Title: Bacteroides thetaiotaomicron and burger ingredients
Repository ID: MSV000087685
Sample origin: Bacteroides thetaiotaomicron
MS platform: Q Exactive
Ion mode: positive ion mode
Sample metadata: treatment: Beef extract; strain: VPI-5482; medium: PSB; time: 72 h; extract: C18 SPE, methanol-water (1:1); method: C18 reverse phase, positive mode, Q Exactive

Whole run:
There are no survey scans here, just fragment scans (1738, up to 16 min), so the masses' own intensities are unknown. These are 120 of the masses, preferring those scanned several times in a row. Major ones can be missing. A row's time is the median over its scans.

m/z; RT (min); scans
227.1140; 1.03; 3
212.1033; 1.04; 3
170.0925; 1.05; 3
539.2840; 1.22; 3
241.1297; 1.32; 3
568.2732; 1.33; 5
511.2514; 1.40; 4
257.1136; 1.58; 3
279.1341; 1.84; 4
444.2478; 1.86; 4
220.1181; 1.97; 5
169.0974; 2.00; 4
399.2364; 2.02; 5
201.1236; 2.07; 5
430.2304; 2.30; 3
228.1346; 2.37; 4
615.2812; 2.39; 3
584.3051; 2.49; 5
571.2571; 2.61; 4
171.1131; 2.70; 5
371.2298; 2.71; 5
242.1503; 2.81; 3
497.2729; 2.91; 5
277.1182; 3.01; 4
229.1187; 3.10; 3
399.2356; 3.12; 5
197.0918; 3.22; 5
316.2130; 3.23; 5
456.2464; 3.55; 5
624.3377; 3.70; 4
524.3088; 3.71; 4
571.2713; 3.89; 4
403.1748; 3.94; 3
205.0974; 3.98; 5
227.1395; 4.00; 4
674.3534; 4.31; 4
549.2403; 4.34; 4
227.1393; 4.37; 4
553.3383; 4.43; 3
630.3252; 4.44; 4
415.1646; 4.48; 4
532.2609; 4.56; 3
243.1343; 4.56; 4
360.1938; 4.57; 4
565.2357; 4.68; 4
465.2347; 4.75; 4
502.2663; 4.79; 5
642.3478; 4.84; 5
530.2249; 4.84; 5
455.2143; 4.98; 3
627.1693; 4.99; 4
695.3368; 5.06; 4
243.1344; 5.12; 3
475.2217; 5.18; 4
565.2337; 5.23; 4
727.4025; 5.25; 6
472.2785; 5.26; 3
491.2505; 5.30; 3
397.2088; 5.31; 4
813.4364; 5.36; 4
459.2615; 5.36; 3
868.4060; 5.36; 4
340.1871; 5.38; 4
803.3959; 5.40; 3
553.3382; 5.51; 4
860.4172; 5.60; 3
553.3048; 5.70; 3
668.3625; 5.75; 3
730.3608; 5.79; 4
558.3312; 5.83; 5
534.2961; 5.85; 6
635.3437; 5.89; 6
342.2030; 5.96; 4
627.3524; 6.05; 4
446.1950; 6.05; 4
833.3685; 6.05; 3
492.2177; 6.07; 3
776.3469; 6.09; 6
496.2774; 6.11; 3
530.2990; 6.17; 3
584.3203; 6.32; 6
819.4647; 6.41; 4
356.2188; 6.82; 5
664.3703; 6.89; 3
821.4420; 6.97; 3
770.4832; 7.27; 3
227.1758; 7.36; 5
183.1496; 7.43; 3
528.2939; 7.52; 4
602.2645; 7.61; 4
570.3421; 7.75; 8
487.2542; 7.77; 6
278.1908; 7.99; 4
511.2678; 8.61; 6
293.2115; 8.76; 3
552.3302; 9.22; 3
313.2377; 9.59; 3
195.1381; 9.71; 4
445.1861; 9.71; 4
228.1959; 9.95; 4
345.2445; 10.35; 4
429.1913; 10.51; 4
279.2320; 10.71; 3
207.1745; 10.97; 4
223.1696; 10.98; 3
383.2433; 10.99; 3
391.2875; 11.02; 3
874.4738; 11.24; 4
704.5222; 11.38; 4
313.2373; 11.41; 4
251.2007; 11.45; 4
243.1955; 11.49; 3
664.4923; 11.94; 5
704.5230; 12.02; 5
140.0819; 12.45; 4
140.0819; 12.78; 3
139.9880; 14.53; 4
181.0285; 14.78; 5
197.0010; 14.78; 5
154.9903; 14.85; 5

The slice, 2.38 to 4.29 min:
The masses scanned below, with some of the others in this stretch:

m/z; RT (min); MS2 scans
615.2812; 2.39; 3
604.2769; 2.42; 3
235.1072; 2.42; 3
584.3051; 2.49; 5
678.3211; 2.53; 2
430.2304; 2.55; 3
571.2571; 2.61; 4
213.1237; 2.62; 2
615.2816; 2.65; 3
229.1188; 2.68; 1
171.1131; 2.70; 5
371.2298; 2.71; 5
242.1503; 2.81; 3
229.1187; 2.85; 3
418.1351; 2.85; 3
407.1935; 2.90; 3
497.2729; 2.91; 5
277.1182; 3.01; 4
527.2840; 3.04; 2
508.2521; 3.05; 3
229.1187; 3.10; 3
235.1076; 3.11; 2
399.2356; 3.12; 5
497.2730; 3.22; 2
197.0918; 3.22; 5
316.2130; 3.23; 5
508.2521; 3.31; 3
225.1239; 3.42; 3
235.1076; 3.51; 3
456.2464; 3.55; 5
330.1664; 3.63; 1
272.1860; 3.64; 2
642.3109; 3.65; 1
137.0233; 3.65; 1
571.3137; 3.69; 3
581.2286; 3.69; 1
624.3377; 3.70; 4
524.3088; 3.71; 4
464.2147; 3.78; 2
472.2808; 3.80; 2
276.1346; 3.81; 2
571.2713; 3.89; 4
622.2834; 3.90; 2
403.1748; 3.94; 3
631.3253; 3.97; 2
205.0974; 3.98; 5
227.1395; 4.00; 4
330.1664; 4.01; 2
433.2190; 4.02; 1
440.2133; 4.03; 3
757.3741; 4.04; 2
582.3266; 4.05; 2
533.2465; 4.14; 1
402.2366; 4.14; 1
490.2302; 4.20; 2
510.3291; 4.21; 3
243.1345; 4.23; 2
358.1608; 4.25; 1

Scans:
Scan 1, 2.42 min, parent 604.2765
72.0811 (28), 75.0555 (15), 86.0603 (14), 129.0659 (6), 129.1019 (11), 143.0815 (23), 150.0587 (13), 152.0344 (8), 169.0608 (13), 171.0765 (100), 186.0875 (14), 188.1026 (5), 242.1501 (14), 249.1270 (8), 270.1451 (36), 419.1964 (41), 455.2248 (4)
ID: Ion C24H42N7O9S+, likely [M+H]+ of C24H41N7O9S; structure open. Estimated probability 0.98. Likely class: Carboxylic acids and derivatives.
Possible structures for C24H41N7O9S [M+H]+ (probability): CSCCC(NC(=O)C(NC(=O)CNC(=O)C1CC(O)CN1C(=O)C(CCC(N)=O)NC(=O)CN)C(C)C)C(=O)O (in silico) 0.21; not listed 0.79
Annotated peaks: m/z 72.0811 C4H10N+; m/z 75.0555 C2H7N2O+; m/z 86.0603 C4H8NO+; m/z 129.0659 C5H9N2O2+; m/z 129.1019 C6H13N2O+; m/z 143.0815 C6H11N2O2+; m/z 150.0587 C5H12NO2S+; m/z 152.0344 C7H6NO3+; m/z 169.0608 C7H9N2O3+; m/z 171.0765 C7H11N2O3+; m/z 186.0875 C7H12N3O3+; m/z 188.1026 C7H14N3O3+; m/z 242.1501 C11H20N3O3+; m/z 270.1451 C12H20N3O4+; m/z 419.1964 C17H31N4O6S+ (C7H11N3O3 lost)

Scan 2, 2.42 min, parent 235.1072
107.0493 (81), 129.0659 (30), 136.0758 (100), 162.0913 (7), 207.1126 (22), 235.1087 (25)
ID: Ion formula C12H15N2O3+; adduct and structure open. Estimated probability 1.00.
Annotated peaks: m/z 107.0493 C7H7O+ (C5H8N2O2 lost); m/z 129.0659 C5H9N2O2+ (C7H6O lost); m/z 136.0758 C8H10NO+ (C4H5NO2 lost); m/z 162.0913 C10H12NO+ (C2H3NO2 lost); m/z 207.1126 C11H15N2O2+ (CO lost); m/z 235.1087 precursor

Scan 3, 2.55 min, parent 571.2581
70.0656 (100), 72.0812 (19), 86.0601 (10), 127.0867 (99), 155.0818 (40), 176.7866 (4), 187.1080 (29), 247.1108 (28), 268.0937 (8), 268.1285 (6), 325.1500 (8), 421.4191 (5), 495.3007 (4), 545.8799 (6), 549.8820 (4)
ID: Ion C24H39N6O8S+, likely [M+H]+ of C24H38N6O8S; structure open. Estimated probability 0.97.
Possible structures for C24H38N6O8S [M+H]+ (probability): CSCCC(NC(=O)C1CCCN1C(=O)CNC(=O)C1CC(O)CN1C(=O)C1CCCN1C(=O)CN)C(=O)O (in silico) 0.17; not listed 0.83
Annotated peaks: m/z 70.0656 C4H8N+; m/z 72.0812 C4H10N+; m/z 86.0601 C4H8NO+; m/z 127.0867 C6H11N2O+; m/z 155.0818 C7H11N2O2+; m/z 187.1080 C8H15N2O3+; m/z 247.1108 C10H19N2O3S+; m/z 268.0937 C11H14N3O5+

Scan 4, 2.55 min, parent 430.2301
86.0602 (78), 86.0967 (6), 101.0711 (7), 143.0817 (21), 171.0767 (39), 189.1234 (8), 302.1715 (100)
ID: Ion C18H32N5O7+, likely [M+H]+ of C18H31N5O7; structure open. Estimated probability 0.99.
Annotated peaks: m/z 86.0602 C4H8NO+; m/z 86.0967 C5H12N+; m/z 101.0711 C4H9N2O+; m/z 143.0817 C6H11N2O2+; m/z 171.0767 C7H11N2O3+; m/z 189.1234 C8H17N2O3+; m/z 302.1715 C13H24N3O5+ (C5H8N2O2 lost)

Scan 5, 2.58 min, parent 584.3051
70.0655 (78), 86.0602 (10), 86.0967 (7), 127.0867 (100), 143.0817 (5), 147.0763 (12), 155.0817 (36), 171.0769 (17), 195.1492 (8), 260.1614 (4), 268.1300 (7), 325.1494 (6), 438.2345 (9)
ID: Ion C25H42N7O9+, likely [M+H]+ of C25H41N7O9; structure open. Estimated probability 0.99. Likely class: Polypeptides.
Possible structures for C25H41N7O9 [M+H]+ (probability): CC(C)CC(NC(=O)CNC(=O)C1CC(O)CN1C(=O)C1CCCN1C(=O)CN)C(=O)NC(CCC(N)=O)C(=O)O (in silico) 0.08; CCC(C)C(NC(=O)CNC(=O)C1CC(O)CN1C(=O)C1CCCN1C(=O)CN)C(=O)NC(CCC(N)=O)C(=O)O (in silico) 0.04; not listed 0.88
Annotated peaks: m/z 70.0655 C4H8N+; m/z 86.0602 C4H8NO+; m/z 86.0967 C5H12N+; m/z 127.0867 C6H11N2O+; m/z 143.0817 C6H11N2O2+; m/z 147.0763 C5H11N2O3+; m/z 155.0817 C7H11N2O2+; m/z 171.0769 C7H11N2O3+; m/z 195.1492 C11H19N2O+; m/z 325.1494 C13H25O9+; m/z 438.2345 C20H32N5O6+ (C5H10N2O3 lost)

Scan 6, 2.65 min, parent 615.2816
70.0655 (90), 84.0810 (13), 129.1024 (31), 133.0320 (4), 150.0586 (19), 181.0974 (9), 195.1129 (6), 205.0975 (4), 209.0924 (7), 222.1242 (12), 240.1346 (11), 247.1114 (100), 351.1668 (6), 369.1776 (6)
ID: Ion C26H43N6O9S+, likely [M+H]+ of C26H42N6O9S; structure open. Estimated probability 0.97.
Possible structures for C26H42N6O9S [M+H]+ (probability): CSCCC(NC(=O)C1CCCN1C(=O)C(CCC(=O)O)NC(=O)C(CCCCN)NC(=O)C1CCC(=O)N1)C(=O)O (in silico) 0.21; not listed 0.79
Annotated peaks: m/z 70.0655 C4H8N+; m/z 84.0810 C5H10N+; m/z 129.1024 C6H13N2O+; m/z 133.0320 C5H9O2S+; m/z 150.0586 C5H12NO2S+; m/z 181.0974 C9H13N2O2+; m/z 195.1129 C10H15N2O2+; m/z 205.0975 C11H13N2O2+; m/z 209.0924 C10H13N2O3+; m/z 222.1242 C11H16N3O2+; m/z 240.1346 C11H18N3O3+; m/z 369.1776 C16H25N4O6+

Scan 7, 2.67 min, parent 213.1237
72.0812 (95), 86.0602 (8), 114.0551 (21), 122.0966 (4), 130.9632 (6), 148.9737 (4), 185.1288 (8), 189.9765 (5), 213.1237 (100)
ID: Ion C10H17N2O3+, likely [M+H]+ of C10H16N2O3; structure open. Estimated probability 0.95.
Possible structures for C10H16N2O3 [M+H]+ (probability): CC(C)C1NC(=O)C2CC(O)CN2C1=O 0.24; CC(C)C1NC(=O)C2C(O)CCN2C1=O 0.09; CC(C)C1N=C(O)C2CCC(O)N2C1=O (in silico) 0.05; not listed 0.62
Annotated peaks: m/z 72.0812 C4H10N+ (C6H7NO3 lost); m/z 86.0602 C4H8NO+ (C6H9NO2 lost); m/z 114.0551 C5H8NO2+ (C5H9NO lost); m/z 122.0966 C8H12N+ (C2H5NO3 lost); m/z 185.1288 C9H17N2O2+ (CO lost); m/z 213.1237 precursor

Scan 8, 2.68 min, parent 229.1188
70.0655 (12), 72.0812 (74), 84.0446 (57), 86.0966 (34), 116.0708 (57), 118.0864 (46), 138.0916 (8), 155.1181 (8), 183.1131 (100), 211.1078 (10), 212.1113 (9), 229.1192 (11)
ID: Ion formula C10H17N2O4+; adduct and structure open. Estimated probability 1.00.
Possible structures for C10H16N2O4 [M+H]+ (probability): Pyroglutamylvaline, CC(C)C(NC(=O)C1CCC(=O)N1)C(=O)O 0.29; 3-(3,6-dioxo-5-propan-2-ylpiperazin-2-yl)propanoic acid, CC(C)C1NC(=O)C(CCC(=O)O)NC1=O 0.07; not listed 0.64
Annotated peaks: m/z 70.0655 C4H8N+ (C6H9NO4 lost); m/z 72.0812 C4H10N+ (C6H7NO4 lost); m/z 84.0446 C4H6NO+ (C6H11NO3 lost); m/z 86.0966 C5H12N+ (C5H5NO4 lost); m/z 116.0708 C5H10NO2+ (C5H7NO2 lost); m/z 118.0864 C5H12NO2+ (C5H5NO2 lost); m/z 138.0916 C8H12NO+ (C2H5NO3 lost); m/z 155.1181 C8H15N2O+ (C2H2O3 lost); m/z 183.1131 C9H15N2O2+ (CH2O2 lost); m/z 211.1078 C10H15N2O3+ (H2O lost); m/z 229.1192 precursor

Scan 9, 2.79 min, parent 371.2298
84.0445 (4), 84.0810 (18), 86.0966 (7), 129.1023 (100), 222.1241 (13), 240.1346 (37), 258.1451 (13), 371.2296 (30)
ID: Ion formula C17H31N4O5+; adduct and structure open. Estimated probability 1.00.
Possible structures (probability): Glu-Lys-Leu, CC(C)CC(NC(=O)C(CCCCN)NC(=O)C(N)CCC(=O)O)C(=O)O as [M+H-H2O]+ 0.06; CC(C)CC(NC(=O)C(CCCCN)NC(=O)C1CCC(=O)N1)C(=O)O as [M+H]+ (in silico) 0.04; Glu-Lys-Ile, CCC(C)C(NC(=O)C(CCCCN)NC(=O)C(N)CCC(=O)O)C(=O)O as [M+H-H2O]+ 0.04; not listed 0.86
Annotated peaks: m/z 84.0445 C4H6NO+; m/z 84.0810 C5H10N+; m/z 86.0966 C5H12N+; m/z 129.1023 C6H13N2O+; m/z 222.1241 C11H16N3O2+ (C6H15NO3 lost); m/z 240.1346 C11H18N3O3+ (C6H13NO2 lost); m/z 258.1451 C11H20N3O4+ (C6H11NO lost); m/z 371.2296 precursor

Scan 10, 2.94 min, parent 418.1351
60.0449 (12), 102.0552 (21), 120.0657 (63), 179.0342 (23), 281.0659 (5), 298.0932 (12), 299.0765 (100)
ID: Ion formula C17H24NO11+; adduct and structure open. Estimated probability 1.00.
Annotated peaks: m/z 60.0449 C2H6NO+; m/z 102.0552 C4H8NO2+; m/z 120.0657 C4H10NO3+; m/z 179.0342 C9H7O4+; m/z 281.0659 C13H13O7+ (C4H11NO4 lost); m/z 298.0932 C13H16NO7+ (C4H8O4 lost); m/z 299.0765 C13H15O8+ (C4H9NO3 lost)

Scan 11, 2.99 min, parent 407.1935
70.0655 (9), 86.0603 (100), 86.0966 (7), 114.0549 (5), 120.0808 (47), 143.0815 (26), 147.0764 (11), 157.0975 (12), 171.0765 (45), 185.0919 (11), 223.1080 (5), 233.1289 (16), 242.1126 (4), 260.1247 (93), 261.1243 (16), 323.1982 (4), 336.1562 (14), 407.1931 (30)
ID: Ion C19H27N4O6+, likely [M+H]+ of C19H26N4O6; structure open. Estimated probability 0.98. Likely class: Carboxylic acids and derivatives.
Possible structures for C19H26N4O6 [M+H]+ (probability): CC(NC(=O)CNC(=O)C1CC(O)CN1C(=O)C(N)Cc1ccccc1)C(=O)O (in silico) 0.20; not listed 0.80
Annotated peaks: m/z 70.0655 C4H8N+; m/z 86.0603 C4H8NO+; m/z 86.0966 C5H12N+; m/z 114.0549 C5H8NO2+; m/z 120.0808 C8H10N+; m/z 143.0815 C6H11N2O2+; m/z 147.0764 C5H11N2O3+; m/z 157.0975 C7H13N2O2+; m/z 171.0765 C7H11N2O3+; m/z 185.0919 C8H13N2O3+; m/z 223.1080 C11H15N2O3+ (C8H12N2O3 lost); m/z 233.1289 C13H17N2O2+ (C6H10N2O4 lost); m/z 260.1247 C10H18N3O5+ (C9H9NO lost); m/z 261.1243 C14H17N2O3+ (C5H10N2O3 lost); m/z 323.1982 C17H27N2O4+ (C2N2O2 lost); m/z 336.1562 C16H22N3O5+ (C3H5NO lost); m/z 407.1931 precursor

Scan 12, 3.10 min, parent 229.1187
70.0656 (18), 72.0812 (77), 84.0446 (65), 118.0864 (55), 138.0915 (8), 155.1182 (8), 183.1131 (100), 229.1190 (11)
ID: Ion formula C10H17N2O4+; adduct and structure open. Estimated probability 1.00. Likely class: Carboxylic acids and derivatives.
Possible structures for C10H16N2O4 [M+H]+ (probability): Pyroglutamylvaline, CC(C)C(NC(=O)C1CCC(=O)N1)C(=O)O 0.29; 3-(3,6-dioxo-5-propan-2-ylpiperazin-2-yl)propanoic acid, CC(C)C1NC(=O)C(CCC(=O)O)NC1=O 0.07; not listed 0.64
Annotated peaks: m/z 70.0656 C4H8N+ (C6H9NO4 lost); m/z 72.0812 C4H10N+ (C6H7NO4 lost); m/z 84.0446 C4H6NO+ (C6H11NO3 lost); m/z 118.0864 C5H12NO2+ (C5H5NO2 lost); m/z 138.0915 C8H12NO+ (C2H5NO3 lost); m/z 155.1182 C8H15N2O+ (C2H2O3 lost); m/z 183.1131 C9H15N2O2+ (CH2O2 lost); m/z 229.1190 precursor

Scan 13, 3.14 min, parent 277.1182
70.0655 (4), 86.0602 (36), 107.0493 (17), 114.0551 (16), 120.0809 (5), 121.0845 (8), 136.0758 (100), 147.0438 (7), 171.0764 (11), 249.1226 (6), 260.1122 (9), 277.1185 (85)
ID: Ion formula C14H17N2O4+; adduct and structure open. Estimated probability 0.99. Likely class: Carboxylic acids and derivatives.
Annotated peaks: m/z 70.0655 C4H8N+; m/z 86.0602 C4H8NO+ (C10H9NO3 lost); m/z 107.0493 C7H7O+ (C7H10N2O3 lost); m/z 114.0551 C5H8NO2+ (C9H9NO2 lost); m/z 120.0809 C8H10N+ (C6H7NO4 lost); m/z 136.0758 C8H10NO+ (C6H7NO3 lost); m/z 147.0438 C9H7O2+ (C5H10N2O2 lost); m/z 171.0764 C7H11N2O3+ (C7H6O lost); m/z 249.1226 C13H17N2O3+ (CO lost); m/z 277.1185 precursor

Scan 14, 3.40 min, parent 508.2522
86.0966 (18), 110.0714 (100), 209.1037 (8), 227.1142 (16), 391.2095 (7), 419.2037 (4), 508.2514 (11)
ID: Ion C22H34N7O7+, likely [M+H]+ of C22H33N7O7; structure open. Estimated probability 0.96.
Possible structures for C22H33N7O7 [M+H]+ (probability): CCC(C)C(NC(=O)CNC(=O)C1CCC(=O)N1)C(=O)NC(Cc1cnc[nH]1)C(=O)NC(C)C(=O)O (in silico) 0.21; not listed 0.79
Annotated peaks: m/z 86.0966 C5H12N+; m/z 110.0714 C5H8N3+; m/z 209.1037 C9H13N4O2+; m/z 227.1142 C9H15N4O3+; m/z 391.2095 C18H27N6O4+ (C4H7NO3 lost); m/z 419.2037 C19H27N6O5+ (C3H7NO2 lost); m/z 508.2514 precursor

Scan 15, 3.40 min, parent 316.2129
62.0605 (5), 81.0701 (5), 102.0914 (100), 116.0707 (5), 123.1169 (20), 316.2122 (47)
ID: Ion C16H30NO5+, likely [M+H]+ of C16H29NO5; structure open. Estimated probability 0.90. Likely class: Fatty Acyls.
Possible structures for C16H29NO5 [M+H]+ (probability): COC(=O)CCC(=O)OCCN1C(C)(C)CC(O)CC1(C)C 0.11; CC1(C)CC(OC(=O)CCCC(=O)O)CC(C)(C)N1CCO (in silico) 0.03; COC(=O)CCC(=O)OC1CC(C)(C)N(CCO)C(C)(C)C1 (in silico) 0.03; not listed 0.83
Annotated peaks: m/z 62.0605 C2H8NO+; m/z 81.0701 C6H9+; m/z 102.0914 C5H12NO+; m/z 116.0707 C5H10NO2+; m/z 123.1169 C9H15+ (C7H15NO5 lost); m/z 316.2122 precursor

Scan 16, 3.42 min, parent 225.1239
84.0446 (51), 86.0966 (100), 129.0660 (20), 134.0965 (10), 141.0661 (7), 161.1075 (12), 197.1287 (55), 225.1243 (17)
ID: Ion C11H17N2O3+, likely [M+H]+ of C11H16N2O3; structure open. Estimated probability 0.80.
Annotated peaks: m/z 84.0446 C4H6NO+ (C7H11NO2 lost); m/z 86.0966 C5H12N+ (C6H5NO3 lost); m/z 129.0660 C5H9N2O2+ (C6H8O lost); m/z 134.0965 C9H12N+ (C2H5NO3 lost); m/z 141.0661 C6H9N2O2+ (C5H8O lost); m/z 161.1075 C10H13N2+ (CH2O2 + H2O lost); m/z 197.1287 C10H17N2O2+ (CO lost); m/z 225.1243 precursor

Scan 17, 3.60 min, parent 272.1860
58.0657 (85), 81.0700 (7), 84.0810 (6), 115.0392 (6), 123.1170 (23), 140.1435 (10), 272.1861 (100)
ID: Ion C14H26NO4+, likely [M+H]+ of C14H25NO4; structure open. Estimated probability 0.97. Likely class: Fatty Acyls.
Possible structures for C14H25NO4 [M+H]+ (probability): COC(=O)CCC(=O)OC1CC(C)(C)NC(C)(C)C1 0.25; CC1(C)CC(OC(=O)CCCC(=O)O)CC(C)(C)N1 0.23; CC(CC(=O)OC1CC(C)(C)NC(C)(C)C1)C(=O)O 0.04; not listed 0.48
Annotated peaks: m/z 58.0657 C3H8N+; m/z 81.0700 C6H9+ (C8H17NO4 lost); m/z 84.0810 C5H10N+ (C9H16O4 lost); m/z 115.0392 C5H7O3+ (C9H19NO lost); m/z 123.1170 C9H15+ (C5H11NO4 lost); m/z 140.1435 C9H18N+ (C5H8O4 lost); m/z 272.1861 precursor

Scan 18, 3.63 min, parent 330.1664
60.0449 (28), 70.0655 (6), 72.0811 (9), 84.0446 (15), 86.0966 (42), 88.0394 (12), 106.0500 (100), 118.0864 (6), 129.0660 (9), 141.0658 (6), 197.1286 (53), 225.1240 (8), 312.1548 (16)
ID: Ion formula C14H24N3O6+; adduct and structure open. Estimated probability 0.99.
Annotated peaks: m/z 60.0449 C2H6NO+; m/z 70.0655 C4H8N+; m/z 72.0811 C4H10N+; m/z 84.0446 C4H6NO+; m/z 86.0966 C5H12N+; m/z 88.0394 C3H6NO2+; m/z 106.0500 C3H8NO3+; m/z 118.0864 C5H12NO2+; m/z 129.0660 C5H9N2O2+; m/z 141.0658 C6H9N2O2+ (C8H15NO4 lost); m/z 197.1286 C10H17N2O2+ (C4H7NO4 lost); m/z 225.1240 C11H17N2O3+ (C3H7NO3 lost); m/z 312.1548 C14H22N3O5+ (H2O lost)

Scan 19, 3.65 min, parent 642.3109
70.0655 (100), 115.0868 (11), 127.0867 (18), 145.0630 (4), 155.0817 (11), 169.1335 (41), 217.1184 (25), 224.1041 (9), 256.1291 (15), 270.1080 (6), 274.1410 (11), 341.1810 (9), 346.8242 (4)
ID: Ion C27H44N7O11+, likely [M+H]+ of C27H43N7O11; structure open. Estimated probability 0.98.
Possible structures for C27H43N7O11 [M+H]+ (probability): CC(C)C(NC(=O)C1CCCN1C(=O)CNC(=O)C(N)CC(=O)O)C(=O)NCC(=O)N1CCCC1C(=O)NC(C(=O)O)C(C)O (in silico) 0.17; not listed 0.83
Annotated peaks: m/z 70.0655 C4H8N+; m/z 115.0868 C5H11N2O+; m/z 127.0867 C6H11N2O+; m/z 155.0817 C7H11N2O2+; m/z 169.1335 C9H17N2O+; m/z 217.1184 C9H17N2O4+; m/z 224.1041 C10H14N3O3+; m/z 256.1291 C11H18N3O4+; m/z 270.1080 C11H16N3O5+

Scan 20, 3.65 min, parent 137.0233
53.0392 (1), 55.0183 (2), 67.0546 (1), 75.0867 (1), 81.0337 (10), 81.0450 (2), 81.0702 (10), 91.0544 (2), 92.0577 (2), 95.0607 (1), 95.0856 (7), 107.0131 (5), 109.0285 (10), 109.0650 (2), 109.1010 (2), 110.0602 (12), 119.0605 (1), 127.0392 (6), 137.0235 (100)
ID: Ion formula C7H5O3+; adduct and structure open.

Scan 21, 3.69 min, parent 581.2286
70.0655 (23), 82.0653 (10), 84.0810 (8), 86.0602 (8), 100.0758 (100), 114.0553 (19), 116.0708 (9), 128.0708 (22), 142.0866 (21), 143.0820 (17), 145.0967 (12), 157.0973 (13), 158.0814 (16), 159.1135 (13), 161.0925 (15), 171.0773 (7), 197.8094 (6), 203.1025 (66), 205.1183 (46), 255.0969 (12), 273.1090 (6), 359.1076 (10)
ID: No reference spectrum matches. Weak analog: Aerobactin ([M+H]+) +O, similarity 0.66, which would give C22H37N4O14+. Tentative formulas, best first: C34H33N2O7+ 0.23. Small ions: 161.0925 C6H13N2O3+, 159.1135 C7H15N2O2+, 158.0814 C7H12NO3+, 157.0973 C7H13N2O2+, 145.0967 C6H13N2O2+, 143.0820 C6H11N2O2+, 142.0866 C7H12NO2+, 128.0708 C6H10NO2+, 116.0708 C5H10NO2+, 114.0553 C5H8NO2+, 100.0758 C5H10NO+, 86.0602 C4H8NO+, 84.0810 C5H10N+, 82.0653 C5H8N+, 70.0655 C4H8N+. Often a marker: 70.0655 (proline immonium); isomers are possible.

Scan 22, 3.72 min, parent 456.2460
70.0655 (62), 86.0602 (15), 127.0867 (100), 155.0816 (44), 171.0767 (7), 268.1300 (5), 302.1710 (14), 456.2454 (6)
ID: Ion C20H34N5O7+, likely [M+H]+ of C20H33N5O7; structure open. Estimated probability 0.96. Likely class: Polypeptides.
Possible structures for C20H33N5O7 [M+H]+ (probability): CC(C)CC(NC(=O)CNC(=O)C1CC(O)CN1C(=O)C1CCCN1C(=O)CN)C(=O)O (in silico) 0.09; CCC(C)C(NC(=O)CNC(=O)C1CC(O)CN1C(=O)C1CCCN1C(=O)CN)C(=O)O (in silico) 0.04; not listed 0.87
Annotated peaks: m/z 70.0655 C4H8N+; m/z 86.0602 C4H8NO+; m/z 127.0867 C6H11N2O+; m/z 155.0816 C7H11N2O2+; m/z 171.0767 C7H11N2O3+; m/z 268.1300 C12H18N3O4+ (C8H16N2O3 lost); m/z 302.1710 C13H24N3O5+ (C7H10N2O2 lost); m/z 456.2454 precursor

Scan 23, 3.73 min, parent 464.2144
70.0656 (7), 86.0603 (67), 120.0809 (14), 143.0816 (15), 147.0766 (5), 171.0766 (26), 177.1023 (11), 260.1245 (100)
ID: Ion C21H30N5O7+, likely [M+H]+ of C21H29N5O7; structure open. Estimated probability 0.99. Likely class: Carboxylic acids and derivatives.
Possible structures for C21H29N5O7 [M+H]+ (probability): CC(NC(=O)CNC(=O)C1CC(O)CN1C(=O)C(Cc1ccccc1)NC(=O)CN)C(=O)O (in silico) 0.22; not listed 0.78
Annotated peaks: m/z 70.0656 C4H8N+; m/z 86.0603 C4H8NO+; m/z 120.0809 C8H10N+; m/z 143.0816 C6H11N2O2+; m/z 147.0766 C5H11N2O3+; m/z 171.0766 C7H11N2O3+; m/z 177.1023 C10H13N2O+; m/z 260.1245 C10H18N3O5+

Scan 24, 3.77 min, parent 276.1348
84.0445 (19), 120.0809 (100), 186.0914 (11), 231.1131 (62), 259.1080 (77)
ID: Ion formula C14H18N3O3+; adduct and structure open. Estimated probability 1.00.
Annotated peaks: m/z 84.0445 C4H6NO+ (C10H12N2O2 lost); m/z 120.0809 C8H10N+ (C6H8N2O3 lost); m/z 186.0914 C12H12NO+ (C2H6N2O2 lost); m/z 231.1131 C13H15N2O2+ (CH3NO lost); m/z 259.1080 C14H15N2O3+ (NH3 lost)

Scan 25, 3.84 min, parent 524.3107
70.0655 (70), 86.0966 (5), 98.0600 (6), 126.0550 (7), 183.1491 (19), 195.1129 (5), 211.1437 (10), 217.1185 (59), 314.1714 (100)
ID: Ion C25H42N5O7+, likely [M+H]+ of C25H41N5O7; structure open. Estimated probability 0.98.
Possible structures for C25H41N5O7 [M+H]+ (probability): CCC(C)C(NC(=O)C1CCCN1)C(=O)N1CCCC1C(=O)N1CCCC1C(=O)NC(C(=O)O)C(C)O (in silico) 0.13; not listed 0.87
Annotated peaks: m/z 70.0655 C4H8N+; m/z 86.0966 C5H12N+; m/z 98.0600 C5H8NO+; m/z 126.0550 C6H8NO2+; m/z 183.1491 C10H19N2O+; m/z 195.1129 C10H15N2O2+; m/z 211.1437 C11H19N2O2+; m/z 217.1185 C9H17N2O4+; m/z 314.1714 C14H24N3O5+

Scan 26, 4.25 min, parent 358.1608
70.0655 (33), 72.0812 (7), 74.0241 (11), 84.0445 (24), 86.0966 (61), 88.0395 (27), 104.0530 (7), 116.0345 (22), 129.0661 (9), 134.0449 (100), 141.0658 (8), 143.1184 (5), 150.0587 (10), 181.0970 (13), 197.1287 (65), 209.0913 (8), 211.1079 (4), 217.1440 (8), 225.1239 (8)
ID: Ion C15H24N3O7+, likely [M+H]+ of C15H23N3O7; structure open. Estimated probability 0.90.
Possible structures (probability): CC(C)CC(NC(=O)C1CCC(=O)N1)C(=O)NC(CC(=O)O)C(=O)O as [M+H]+ (in silico) 0.16; Glu-Leu-Asp, CC(C)CC(NC(=O)C(N)CCC(=O)O)C(=O)NC(CC(=O)O)C(=O)O as [M+H-H2O]+ 0.04; not listed 0.80
Annotated peaks: m/z 70.0655 C4H8N+; m/z 72.0812 C4H10N+; m/z 74.0241 C2H4NO2+; m/z 84.0445 C4H6NO+; m/z 86.0966 C5H12N+; m/z 88.0395 C3H6NO2+; m/z 116.0345 C4H6NO3+; m/z 129.0661 C5H9N2O2+; m/z 134.0449 C4H8NO4+; m/z 141.0658 C6H9N2O2+; m/z 143.1184 C7H15N2O+; m/z 181.0970 C9H13N2O2+ (C6H11NO5 lost); m/z 197.1287 C10H17N2O2+ (C5H7NO5 lost); m/z 211.1079 C10H15N2O3+ (C5H9NO4 lost); m/z 217.1440 C11H21O4+ (C4H3N3O3 lost); m/z 225.1239 C11H17N2O3+ (C4H7NO4 lost)

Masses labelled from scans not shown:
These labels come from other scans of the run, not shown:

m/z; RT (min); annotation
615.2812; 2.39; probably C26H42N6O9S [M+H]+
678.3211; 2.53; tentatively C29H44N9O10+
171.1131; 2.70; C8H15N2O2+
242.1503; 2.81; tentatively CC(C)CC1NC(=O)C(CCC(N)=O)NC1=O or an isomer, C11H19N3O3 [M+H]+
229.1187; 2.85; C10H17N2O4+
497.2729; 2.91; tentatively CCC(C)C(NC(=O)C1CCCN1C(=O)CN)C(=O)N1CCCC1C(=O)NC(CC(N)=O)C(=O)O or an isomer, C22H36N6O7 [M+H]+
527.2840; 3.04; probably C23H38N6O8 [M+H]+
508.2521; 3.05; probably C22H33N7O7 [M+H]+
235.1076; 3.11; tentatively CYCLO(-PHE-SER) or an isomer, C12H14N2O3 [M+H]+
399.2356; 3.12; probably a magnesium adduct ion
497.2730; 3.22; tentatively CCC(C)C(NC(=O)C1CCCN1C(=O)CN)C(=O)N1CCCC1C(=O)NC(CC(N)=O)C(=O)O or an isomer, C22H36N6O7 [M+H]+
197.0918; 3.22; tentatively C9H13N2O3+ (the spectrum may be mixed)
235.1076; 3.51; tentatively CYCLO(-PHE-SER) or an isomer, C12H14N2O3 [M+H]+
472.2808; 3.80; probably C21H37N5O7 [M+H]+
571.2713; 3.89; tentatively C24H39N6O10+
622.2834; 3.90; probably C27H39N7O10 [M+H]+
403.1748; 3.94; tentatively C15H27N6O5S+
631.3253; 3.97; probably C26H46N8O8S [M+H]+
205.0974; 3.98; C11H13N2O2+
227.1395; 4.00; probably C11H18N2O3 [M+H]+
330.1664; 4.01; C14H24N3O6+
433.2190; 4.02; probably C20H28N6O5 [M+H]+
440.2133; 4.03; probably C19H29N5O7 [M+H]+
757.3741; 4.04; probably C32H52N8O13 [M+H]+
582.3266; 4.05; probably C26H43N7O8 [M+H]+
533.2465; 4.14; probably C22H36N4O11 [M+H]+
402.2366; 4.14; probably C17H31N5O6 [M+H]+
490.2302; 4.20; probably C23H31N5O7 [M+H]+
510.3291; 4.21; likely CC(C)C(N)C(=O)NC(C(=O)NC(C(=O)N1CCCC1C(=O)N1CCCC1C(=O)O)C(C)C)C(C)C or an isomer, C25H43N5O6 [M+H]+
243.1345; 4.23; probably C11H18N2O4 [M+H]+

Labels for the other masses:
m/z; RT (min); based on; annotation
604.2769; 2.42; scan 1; probably C24H41N7O9S [M+H]+
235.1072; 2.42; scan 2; C12H15N2O3+
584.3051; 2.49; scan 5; probably C25H41N7O9 [M+H]+
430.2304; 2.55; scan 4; probably C18H31N5O7 [M+H]+
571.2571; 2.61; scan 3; probably C24H38N6O8S [M+H]+
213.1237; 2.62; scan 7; probably C10H16N2O3 [M+H]+
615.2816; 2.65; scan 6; probably C26H42N6O9S [M+H]+
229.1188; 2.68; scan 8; C10H17N2O4+
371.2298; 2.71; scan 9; C17H31N4O5+
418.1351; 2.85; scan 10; C17H24NO11+
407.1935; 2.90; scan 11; probably C19H26N4O6 [M+H]+
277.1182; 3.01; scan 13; C14H17N2O4+
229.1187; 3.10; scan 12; C10H17N2O4+
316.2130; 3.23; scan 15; probably C16H29NO5 [M+H]+
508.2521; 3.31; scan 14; probably C22H33N7O7 [M+H]+
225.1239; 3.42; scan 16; probably C11H16N2O3 [M+H]+
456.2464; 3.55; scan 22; probably C20H33N5O7 [M+H]+
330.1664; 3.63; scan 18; C14H24N3O6+
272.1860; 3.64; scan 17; probably C14H25NO4 [M+H]+
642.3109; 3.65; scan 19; probably C27H43N7O11 [M+H]+
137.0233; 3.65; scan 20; probably C7H5O3+
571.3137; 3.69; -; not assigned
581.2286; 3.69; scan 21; not assigned
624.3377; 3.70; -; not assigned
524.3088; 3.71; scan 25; probably C25H41N5O7 [M+H]+
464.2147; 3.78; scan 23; probably C21H29N5O7 [M+H]+
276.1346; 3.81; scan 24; C14H18N3O3+
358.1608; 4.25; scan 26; probably C15H23N3O7 [M+H]+